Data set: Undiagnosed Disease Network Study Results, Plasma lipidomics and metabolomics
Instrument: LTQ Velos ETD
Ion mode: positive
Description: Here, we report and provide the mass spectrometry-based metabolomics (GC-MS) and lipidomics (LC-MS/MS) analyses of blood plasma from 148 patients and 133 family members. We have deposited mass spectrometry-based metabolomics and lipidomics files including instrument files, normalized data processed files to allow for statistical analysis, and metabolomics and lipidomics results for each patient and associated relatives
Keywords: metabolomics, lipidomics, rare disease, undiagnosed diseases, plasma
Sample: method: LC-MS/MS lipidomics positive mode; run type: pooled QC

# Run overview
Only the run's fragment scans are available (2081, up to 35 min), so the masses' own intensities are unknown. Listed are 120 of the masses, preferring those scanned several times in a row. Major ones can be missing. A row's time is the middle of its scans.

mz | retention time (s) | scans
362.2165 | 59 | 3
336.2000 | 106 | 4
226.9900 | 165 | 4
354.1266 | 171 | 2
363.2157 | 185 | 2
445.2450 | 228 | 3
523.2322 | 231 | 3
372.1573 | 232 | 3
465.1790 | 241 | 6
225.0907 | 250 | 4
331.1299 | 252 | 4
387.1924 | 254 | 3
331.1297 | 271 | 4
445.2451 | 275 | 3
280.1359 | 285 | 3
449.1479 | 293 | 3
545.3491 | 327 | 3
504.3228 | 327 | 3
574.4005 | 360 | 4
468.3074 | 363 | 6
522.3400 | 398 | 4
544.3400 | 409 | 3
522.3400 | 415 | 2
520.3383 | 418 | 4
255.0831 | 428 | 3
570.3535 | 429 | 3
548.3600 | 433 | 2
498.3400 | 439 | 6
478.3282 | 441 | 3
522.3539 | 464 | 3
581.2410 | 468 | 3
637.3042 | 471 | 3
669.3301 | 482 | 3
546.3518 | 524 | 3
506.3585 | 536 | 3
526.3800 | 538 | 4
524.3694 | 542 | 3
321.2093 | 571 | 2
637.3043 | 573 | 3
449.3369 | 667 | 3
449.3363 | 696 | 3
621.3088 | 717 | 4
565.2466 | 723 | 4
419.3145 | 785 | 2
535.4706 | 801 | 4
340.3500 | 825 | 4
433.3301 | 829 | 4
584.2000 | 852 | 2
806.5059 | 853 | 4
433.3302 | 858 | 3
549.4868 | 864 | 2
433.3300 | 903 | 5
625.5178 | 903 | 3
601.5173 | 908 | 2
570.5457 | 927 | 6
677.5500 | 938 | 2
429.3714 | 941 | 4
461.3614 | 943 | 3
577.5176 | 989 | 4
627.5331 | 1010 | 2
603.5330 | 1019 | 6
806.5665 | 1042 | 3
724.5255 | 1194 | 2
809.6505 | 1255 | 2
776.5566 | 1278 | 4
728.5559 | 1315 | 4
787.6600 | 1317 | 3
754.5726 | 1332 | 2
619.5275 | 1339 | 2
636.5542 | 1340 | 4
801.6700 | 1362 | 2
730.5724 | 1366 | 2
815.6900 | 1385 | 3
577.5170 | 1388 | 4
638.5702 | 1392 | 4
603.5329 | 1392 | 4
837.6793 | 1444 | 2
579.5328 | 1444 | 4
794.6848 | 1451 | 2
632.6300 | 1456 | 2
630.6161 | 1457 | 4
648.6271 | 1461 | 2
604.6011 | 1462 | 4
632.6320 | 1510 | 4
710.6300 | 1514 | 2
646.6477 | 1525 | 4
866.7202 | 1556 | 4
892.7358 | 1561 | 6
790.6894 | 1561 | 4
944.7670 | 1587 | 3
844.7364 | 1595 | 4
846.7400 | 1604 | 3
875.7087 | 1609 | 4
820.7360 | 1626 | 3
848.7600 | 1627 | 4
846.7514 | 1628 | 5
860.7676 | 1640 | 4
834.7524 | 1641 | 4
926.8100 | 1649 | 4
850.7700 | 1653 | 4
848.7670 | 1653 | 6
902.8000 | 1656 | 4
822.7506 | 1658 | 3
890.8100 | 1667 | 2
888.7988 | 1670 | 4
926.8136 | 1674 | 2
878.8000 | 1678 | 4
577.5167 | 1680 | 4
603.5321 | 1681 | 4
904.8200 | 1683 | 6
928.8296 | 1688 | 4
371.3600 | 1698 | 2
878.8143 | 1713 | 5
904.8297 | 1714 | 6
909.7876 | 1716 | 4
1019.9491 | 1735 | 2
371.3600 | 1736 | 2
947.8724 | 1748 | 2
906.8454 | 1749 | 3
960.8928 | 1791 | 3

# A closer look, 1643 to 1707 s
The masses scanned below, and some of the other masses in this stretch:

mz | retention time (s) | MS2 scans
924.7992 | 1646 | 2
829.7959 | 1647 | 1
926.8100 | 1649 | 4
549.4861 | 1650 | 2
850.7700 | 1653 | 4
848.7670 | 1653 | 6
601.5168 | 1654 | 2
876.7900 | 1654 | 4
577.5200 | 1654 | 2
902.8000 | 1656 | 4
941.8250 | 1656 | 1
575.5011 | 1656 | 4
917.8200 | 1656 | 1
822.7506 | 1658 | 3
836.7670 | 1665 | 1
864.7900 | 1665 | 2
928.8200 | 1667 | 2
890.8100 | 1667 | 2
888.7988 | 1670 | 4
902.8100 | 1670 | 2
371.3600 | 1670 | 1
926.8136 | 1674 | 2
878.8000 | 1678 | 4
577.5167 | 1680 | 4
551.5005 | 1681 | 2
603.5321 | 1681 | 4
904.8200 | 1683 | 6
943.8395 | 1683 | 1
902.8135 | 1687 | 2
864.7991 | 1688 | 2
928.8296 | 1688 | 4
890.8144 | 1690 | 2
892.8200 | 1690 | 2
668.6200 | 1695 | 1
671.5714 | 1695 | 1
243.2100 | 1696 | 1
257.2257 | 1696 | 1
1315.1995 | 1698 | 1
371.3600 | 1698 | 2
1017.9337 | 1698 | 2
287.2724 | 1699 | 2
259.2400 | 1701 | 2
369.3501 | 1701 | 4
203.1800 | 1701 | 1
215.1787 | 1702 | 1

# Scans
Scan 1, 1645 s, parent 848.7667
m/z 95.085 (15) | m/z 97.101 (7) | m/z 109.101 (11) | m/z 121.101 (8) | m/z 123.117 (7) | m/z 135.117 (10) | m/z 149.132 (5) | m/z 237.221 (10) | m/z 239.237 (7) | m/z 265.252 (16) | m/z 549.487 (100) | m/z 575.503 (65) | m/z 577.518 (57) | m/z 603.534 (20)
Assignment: Lipid: TG 50:2 (C53H98O6, [M+NH4]+).
Assigned peaks:
603.534: C39H71O4+
577.518: C37H69O4+
575.503: C37H67O4+
549.487: C35H65O4+
265.252: C18H33O+
239.237: C16H31O+
237.221: C16H29O+
149.132: C11H17+
135.117: C10H15+
123.117: C9H15+
121.101: C9H13+
109.101: C8H13+
97.101: C7H13+
95.085: C7H11+

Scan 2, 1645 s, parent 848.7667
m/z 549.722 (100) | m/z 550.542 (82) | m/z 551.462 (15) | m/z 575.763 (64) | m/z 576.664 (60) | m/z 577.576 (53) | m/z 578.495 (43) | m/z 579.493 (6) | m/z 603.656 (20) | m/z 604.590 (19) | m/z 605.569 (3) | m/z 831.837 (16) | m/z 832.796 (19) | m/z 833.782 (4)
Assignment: Composition C53H102NO6+; not identified further. A better scan would help confirm this.

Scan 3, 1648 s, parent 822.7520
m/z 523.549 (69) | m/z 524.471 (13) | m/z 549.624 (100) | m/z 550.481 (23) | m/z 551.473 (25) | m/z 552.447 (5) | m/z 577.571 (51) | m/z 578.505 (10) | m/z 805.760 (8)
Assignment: Composition C51H100NO6+; not identified further. A better scan would help confirm this.

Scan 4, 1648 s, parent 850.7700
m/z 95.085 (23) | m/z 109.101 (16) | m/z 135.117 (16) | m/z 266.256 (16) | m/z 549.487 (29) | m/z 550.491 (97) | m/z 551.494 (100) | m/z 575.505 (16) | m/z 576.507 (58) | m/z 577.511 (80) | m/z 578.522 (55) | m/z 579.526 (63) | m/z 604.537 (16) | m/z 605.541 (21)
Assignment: Small ions: 135.117 C10H15+, 109.101 C8H13+, 95.085 C7H11+. Formula: undetermined. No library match.

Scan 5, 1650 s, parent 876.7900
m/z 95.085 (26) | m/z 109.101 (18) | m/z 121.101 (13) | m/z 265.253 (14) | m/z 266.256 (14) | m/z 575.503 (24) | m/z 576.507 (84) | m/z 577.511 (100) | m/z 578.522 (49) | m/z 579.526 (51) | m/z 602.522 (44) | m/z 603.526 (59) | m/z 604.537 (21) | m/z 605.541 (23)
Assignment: Best ion formula, uncertain: C55H104NO6+. The selected precursor is its M+2 isotope peak.

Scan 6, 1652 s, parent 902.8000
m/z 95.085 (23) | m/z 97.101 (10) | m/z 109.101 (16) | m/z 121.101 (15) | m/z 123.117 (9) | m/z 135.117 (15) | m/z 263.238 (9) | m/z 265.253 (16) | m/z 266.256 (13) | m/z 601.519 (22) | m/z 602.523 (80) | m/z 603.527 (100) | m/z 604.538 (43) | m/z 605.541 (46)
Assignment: Small ions: 135.117 C10H15+, 123.117 C9H15+, 121.101 C9H13+, 109.101 C8H13+, 97.101 C7H13+, 95.085 C7H11+. Formula: undetermined. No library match.

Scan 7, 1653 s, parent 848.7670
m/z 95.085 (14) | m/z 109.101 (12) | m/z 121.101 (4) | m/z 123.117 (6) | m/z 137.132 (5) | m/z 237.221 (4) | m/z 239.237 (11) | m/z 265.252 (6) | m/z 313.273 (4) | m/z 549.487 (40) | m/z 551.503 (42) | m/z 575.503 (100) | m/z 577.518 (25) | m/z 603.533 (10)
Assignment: triacylglycerol; TG 50:2; C53H98O6; [M+NH4]+.
Assigned peaks:
603.533: C39H71O4+
577.518: C37H69O4+
575.503: C37H67O4+
551.503: C35H67O4+
549.487: C35H65O4+
313.273: C19H37O3+
265.252: C18H33O+
239.237: C16H31O+
237.221: C16H29O+
137.132: C10H17+
123.117: C9H15+
121.101: C9H13+
109.101: C8H13+
95.085: C7H11+

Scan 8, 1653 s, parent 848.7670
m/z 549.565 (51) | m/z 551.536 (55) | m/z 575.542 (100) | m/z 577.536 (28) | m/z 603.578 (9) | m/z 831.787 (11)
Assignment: Composition C53H102NO6+; not identified further. A better scan would help confirm this.

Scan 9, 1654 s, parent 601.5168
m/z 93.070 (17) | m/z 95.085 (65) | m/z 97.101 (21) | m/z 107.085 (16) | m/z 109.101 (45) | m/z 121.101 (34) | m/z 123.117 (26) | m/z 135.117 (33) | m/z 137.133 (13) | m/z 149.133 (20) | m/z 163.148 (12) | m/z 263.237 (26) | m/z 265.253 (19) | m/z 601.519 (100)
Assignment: Best ion formula, uncertain: C39H69O4+.
Assigned peaks:
601.519: precursor
265.253: C18H33O+
263.237: C18H31O+
163.148: C12H19+
149.133: C11H17+
137.133: C10H17+
135.117: C10H15+
123.117: C9H15+
121.101: C9H13+
109.101: C8H13+
107.085: C8H11+
97.101: C7H13+
95.085: C7H11+
93.070: C7H9+

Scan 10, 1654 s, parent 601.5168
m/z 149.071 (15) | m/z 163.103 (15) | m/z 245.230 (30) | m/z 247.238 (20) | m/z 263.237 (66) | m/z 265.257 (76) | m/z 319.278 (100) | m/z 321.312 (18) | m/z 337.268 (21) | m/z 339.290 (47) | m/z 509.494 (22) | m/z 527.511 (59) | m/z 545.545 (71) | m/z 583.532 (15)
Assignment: Best ion formula, uncertain: C39H69O4+. Much of the strong signal is not assigned to this ion.

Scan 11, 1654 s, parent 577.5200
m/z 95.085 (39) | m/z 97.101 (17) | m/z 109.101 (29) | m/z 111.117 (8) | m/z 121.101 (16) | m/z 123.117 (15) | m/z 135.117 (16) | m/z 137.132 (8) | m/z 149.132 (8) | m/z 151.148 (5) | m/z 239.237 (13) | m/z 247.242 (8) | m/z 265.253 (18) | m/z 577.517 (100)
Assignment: C37H69O4+; most likely C37H70O5 as [M+H-H2O]+. No structure assigned. Likely class: Glycerolipids.
Assigned peaks:
577.517: precursor
265.253: C18H33O+
247.242: C18H31+
239.237: C16H31O+
151.148: C11H19+
149.132: C11H17+
137.132: C10H17+
135.117: C10H15+
123.117: C9H15+
121.101: C9H13+
111.117: C8H15+
109.101: C8H13+
97.101: C7H13+
95.085: C7H11+

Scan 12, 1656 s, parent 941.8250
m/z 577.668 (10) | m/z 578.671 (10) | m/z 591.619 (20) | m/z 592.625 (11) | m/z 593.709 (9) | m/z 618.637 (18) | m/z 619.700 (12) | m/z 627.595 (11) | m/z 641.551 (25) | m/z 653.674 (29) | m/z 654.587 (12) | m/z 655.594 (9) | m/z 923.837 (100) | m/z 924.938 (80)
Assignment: Best ion formula, uncertain: C59H109N2O6+. Another ion of the same compound would help confirm this.

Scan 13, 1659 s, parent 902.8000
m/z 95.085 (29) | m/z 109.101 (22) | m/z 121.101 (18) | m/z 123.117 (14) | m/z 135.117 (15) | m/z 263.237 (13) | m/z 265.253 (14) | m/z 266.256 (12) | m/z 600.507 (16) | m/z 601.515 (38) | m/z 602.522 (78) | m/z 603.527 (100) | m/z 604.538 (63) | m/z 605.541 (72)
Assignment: Small ions: 135.117 C10H15+, 123.117 C9H15+, 121.101 C9H13+, 109.101 C8H13+, 95.085 C7H11+. Formula: undetermined. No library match.

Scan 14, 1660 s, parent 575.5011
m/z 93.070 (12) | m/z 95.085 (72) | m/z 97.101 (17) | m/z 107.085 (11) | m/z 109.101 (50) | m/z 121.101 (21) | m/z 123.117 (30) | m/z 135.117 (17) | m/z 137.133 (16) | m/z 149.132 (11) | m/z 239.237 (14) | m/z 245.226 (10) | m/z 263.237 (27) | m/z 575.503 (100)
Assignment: Composition C37H67O4+; not identified further. Likely class: Glycerolipids.
Assigned peaks:
575.503: precursor
263.237: C18H31O+
245.226: C18H29+
239.237: C16H31O+
149.132: C11H17+
137.133: C10H17+
135.117: C10H15+
123.117: C9H15+
121.101: C9H13+
109.101: C8H13+
107.085: C8H11+
97.101: C7H13+
95.085: C7H11+
93.070: C7H9+

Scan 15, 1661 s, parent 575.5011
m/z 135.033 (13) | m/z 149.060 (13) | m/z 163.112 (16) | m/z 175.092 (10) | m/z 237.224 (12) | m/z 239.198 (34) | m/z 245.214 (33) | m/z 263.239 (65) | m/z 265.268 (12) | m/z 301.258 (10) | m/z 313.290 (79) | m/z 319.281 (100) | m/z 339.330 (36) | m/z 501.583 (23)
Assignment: Composition C37H67O4+; not identified further. A better scan would help confirm this.

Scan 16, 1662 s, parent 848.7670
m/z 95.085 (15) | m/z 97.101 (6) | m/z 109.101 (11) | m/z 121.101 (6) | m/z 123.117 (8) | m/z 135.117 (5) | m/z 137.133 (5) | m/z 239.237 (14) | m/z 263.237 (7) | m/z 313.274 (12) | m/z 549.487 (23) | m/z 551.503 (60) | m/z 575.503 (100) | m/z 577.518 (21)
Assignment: triacylglycerol; TG 50:2; C53H98O6; [M+NH4]+.
Assigned peaks:
577.518: C37H69O4+
575.503: C37H67O4+
551.503: C35H67O4+
549.487: C35H65O4+
313.274: C19H37O3+
263.237: C18H31O+
239.237: C16H31O+
137.133: C10H17+
135.117: C10H15+
123.117: C9H15+
121.101: C9H13+
109.101: C8H13+
97.101: C7H13+
95.085: C7H11+

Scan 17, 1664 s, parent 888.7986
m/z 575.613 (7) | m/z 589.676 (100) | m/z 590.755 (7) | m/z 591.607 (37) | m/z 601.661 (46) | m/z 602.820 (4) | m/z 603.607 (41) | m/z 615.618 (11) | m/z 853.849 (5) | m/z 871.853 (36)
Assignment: Best ion formula, uncertain: C56H106NO6+. A better scan would help confirm this.

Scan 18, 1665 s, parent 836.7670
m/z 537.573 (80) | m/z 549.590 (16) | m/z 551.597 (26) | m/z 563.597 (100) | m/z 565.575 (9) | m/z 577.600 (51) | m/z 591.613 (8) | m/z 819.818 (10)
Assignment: Best ion formula, uncertain: C52H102NO6+. A better scan would help confirm this.

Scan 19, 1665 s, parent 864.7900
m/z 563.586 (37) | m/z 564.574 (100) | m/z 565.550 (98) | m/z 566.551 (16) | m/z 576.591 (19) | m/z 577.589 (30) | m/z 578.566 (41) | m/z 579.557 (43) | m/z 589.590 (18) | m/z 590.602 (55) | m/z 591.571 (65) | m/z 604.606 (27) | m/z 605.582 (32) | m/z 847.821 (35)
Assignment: Best ion formula, uncertain: C54H104NO6+. The selected precursor is its M+2 isotope peak.

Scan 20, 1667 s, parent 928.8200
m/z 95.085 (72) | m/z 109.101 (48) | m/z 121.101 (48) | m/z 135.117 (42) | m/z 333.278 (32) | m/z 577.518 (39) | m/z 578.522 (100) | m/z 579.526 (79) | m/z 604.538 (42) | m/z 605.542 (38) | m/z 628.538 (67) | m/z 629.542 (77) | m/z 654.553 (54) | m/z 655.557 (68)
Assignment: Composition C59H108NO6+; not identified further. The selected precursor is its M+2 isotope peak.

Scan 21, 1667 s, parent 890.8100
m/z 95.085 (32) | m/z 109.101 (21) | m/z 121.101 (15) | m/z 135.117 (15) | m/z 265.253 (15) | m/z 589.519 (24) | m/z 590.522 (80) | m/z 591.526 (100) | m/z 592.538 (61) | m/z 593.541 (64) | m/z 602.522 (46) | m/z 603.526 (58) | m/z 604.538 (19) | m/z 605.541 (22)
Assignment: Small ions: 135.117 C10H15+, 121.101 C9H13+, 109.101 C8H13+, 95.085 C7H11+. Formula: undetermined. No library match.

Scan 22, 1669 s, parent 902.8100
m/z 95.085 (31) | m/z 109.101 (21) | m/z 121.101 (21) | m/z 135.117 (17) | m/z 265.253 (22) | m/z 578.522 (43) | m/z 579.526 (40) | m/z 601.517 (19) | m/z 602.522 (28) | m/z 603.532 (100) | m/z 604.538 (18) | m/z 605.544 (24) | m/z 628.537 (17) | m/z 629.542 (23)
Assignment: Small ions: 135.117 C10H15+, 121.101 C9H13+, 109.101 C8H13+, 95.085 C7H11+. Formula: undetermined. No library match.

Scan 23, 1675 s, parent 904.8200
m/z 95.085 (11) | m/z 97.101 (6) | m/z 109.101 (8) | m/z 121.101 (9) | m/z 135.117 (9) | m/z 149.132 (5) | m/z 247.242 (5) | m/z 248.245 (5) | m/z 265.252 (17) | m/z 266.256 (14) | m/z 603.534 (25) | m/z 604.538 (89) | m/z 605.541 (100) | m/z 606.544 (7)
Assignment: Best ion formula, uncertain: C57H108NO6+. The selected precursor is its M+2 isotope peak.

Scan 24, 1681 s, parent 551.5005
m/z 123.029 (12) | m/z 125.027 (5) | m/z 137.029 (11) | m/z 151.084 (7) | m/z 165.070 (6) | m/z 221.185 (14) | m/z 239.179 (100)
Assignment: Composition C35H67O4+; not identified further. Likely class: Glycerolipids. A better scan would help confirm this.
Assigned peaks:
239.179: C18H23+

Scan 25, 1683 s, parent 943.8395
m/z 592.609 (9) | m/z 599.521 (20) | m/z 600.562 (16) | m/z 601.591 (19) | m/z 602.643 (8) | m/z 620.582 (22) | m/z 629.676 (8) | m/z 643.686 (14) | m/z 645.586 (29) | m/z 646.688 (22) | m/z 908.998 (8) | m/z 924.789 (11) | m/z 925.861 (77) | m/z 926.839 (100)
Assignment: Best ion formula, uncertain: C59H111N2O6+. Another ion of the same compound would help confirm this.

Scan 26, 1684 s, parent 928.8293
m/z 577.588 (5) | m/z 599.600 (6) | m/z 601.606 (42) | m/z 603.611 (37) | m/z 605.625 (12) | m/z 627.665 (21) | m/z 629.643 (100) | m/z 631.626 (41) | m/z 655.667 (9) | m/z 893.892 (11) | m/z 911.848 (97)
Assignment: Composition C59H110NO6+; not identified further. A better scan would help confirm this.

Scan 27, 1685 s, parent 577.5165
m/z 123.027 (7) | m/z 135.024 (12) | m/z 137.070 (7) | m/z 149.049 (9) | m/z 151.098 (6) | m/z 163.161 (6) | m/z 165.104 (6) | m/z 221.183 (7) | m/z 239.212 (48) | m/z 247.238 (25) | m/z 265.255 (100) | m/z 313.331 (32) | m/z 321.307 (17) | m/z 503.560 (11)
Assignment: Best ion formula, uncertain: C37H69O4+. A better scan would help confirm this.

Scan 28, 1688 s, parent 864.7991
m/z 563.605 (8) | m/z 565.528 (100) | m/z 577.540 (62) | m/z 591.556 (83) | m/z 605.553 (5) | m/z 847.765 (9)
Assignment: Composition C54H106NO6+; not identified further. A better scan would help confirm this.

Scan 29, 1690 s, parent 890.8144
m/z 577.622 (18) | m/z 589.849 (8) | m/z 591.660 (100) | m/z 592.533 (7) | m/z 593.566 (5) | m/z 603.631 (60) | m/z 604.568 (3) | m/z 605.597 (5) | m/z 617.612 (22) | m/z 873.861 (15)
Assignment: Composition C56H108NO6+; not identified further. A better scan would help confirm this.

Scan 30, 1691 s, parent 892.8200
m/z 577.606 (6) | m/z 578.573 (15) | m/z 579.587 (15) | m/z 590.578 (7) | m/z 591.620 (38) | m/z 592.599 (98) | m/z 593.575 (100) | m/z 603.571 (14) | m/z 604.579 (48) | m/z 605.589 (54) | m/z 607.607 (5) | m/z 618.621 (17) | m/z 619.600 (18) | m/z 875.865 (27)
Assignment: Best ion formula, uncertain: C56H108NO6+. The selected precursor is its M+2 isotope peak.

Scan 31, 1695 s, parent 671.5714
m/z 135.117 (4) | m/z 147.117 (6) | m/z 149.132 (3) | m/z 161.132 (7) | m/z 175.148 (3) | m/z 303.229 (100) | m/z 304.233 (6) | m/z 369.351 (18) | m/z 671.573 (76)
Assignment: A weak lead: CE 18:2, C45H76O2, [M+Na]+.
Assigned peaks:
671.573: precursor
369.351: C27H45+
303.229: C18H32NaO2+
161.132: C12H17+
147.117: C11H15+

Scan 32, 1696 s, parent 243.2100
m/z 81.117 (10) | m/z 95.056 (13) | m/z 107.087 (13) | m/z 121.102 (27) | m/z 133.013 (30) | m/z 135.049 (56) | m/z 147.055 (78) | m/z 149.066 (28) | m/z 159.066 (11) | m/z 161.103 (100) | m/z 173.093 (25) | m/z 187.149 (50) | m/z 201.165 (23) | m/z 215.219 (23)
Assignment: Composition C18H27+; not identified further. A better scan would help confirm this. Much of the strong signal is not assigned to this ion.

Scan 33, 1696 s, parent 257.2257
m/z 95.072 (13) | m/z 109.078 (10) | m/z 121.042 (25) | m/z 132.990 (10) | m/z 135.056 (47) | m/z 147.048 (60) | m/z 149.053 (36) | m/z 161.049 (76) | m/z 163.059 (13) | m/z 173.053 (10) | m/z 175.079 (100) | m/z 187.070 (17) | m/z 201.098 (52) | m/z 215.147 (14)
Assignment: Composition C19H29+; not identified further. A better scan would help confirm this. Much of the strong signal is not assigned to this ion.

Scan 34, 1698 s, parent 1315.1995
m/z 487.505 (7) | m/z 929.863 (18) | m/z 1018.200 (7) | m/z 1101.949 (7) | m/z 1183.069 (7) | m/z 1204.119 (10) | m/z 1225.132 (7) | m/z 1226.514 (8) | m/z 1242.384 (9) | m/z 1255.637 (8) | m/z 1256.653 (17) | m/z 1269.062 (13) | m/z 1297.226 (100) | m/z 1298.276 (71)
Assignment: Composition C90H156NO4+; not identified further. Another ion of the same compound would help confirm this. Much of the strong signal is not assigned to this ion.

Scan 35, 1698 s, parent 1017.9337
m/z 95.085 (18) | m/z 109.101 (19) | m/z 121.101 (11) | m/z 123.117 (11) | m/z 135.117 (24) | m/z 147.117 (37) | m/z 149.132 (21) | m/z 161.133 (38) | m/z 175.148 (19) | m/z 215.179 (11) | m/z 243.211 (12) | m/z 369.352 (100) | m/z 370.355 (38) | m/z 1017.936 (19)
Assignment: Small ions: 161.133 C12H17+, 149.132 C11H17+, 147.117 C11H15+, 135.117 C10H15+, 123.117 C9H15+, 121.101 C9H13+, 109.101 C8H13+, 95.085 C7H11+. Formula: undetermined. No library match.

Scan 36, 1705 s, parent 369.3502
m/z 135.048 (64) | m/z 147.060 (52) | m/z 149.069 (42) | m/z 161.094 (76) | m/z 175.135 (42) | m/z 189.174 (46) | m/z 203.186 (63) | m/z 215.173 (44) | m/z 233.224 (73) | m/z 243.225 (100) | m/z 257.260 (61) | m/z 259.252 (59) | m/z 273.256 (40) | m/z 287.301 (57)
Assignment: Best ion formula, uncertain: C27H45+. A better scan would help confirm this. Much of the strong signal is not assigned to this ion.

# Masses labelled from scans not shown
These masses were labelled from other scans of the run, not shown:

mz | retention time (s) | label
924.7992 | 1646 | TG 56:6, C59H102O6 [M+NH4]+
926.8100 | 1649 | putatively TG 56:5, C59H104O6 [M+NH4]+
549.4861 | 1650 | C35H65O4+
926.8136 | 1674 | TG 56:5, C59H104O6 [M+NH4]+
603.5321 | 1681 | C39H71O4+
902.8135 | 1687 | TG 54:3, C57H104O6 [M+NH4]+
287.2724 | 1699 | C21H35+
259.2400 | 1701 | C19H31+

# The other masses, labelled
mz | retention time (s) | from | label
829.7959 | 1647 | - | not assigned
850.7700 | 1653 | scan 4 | not assigned
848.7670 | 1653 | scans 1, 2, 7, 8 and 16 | TG 50:2, C53H98O6 [M+NH4]+
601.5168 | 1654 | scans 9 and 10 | tentatively C39H69O4+
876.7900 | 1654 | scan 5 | perhaps an isotope peak of C55H104NO6+
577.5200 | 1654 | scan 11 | probably C37H70O5 [M+H-H2O]+
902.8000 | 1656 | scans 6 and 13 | not assigned
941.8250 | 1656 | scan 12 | tentatively C59H109N2O6+
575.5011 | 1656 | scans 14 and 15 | C37H67O4+
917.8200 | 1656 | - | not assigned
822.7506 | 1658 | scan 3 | probably C51H100NO6+
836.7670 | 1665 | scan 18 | tentatively C52H102NO6+
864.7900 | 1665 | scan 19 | perhaps an isotope peak of C54H104NO6+
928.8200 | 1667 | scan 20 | perhaps an isotope peak of C59H108NO6+
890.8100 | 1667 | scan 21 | not assigned
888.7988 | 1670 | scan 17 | tentatively C56H106NO6+
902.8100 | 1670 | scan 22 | not assigned
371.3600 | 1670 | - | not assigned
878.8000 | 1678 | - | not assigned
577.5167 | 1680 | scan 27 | tentatively C37H69O4+
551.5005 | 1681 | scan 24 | probably C35H67O4+
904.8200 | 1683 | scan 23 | perhaps an isotope peak of C57H108NO6+
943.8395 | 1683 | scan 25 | tentatively C59H111N2O6+
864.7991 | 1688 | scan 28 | probably C54H106NO6+
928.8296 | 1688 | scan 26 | probably C59H110NO6+
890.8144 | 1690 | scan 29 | probably C56H108NO6+
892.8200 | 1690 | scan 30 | perhaps an isotope peak of C56H108NO6+
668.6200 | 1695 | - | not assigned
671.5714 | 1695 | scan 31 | tentatively CE 18:2, C45H76O2 [M+Na]+
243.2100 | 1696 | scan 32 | probably C18H27+ (the spectrum may be mixed)
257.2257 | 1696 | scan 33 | probably C19H29+ (the spectrum may be mixed)
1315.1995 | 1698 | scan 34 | probably C90H156NO4+ (the spectrum may be mixed)
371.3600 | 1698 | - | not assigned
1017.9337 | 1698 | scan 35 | not assigned
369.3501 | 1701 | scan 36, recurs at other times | tentatively C27H45+ (the spectrum may be mixed) (perhaps background, or a peak's tail)
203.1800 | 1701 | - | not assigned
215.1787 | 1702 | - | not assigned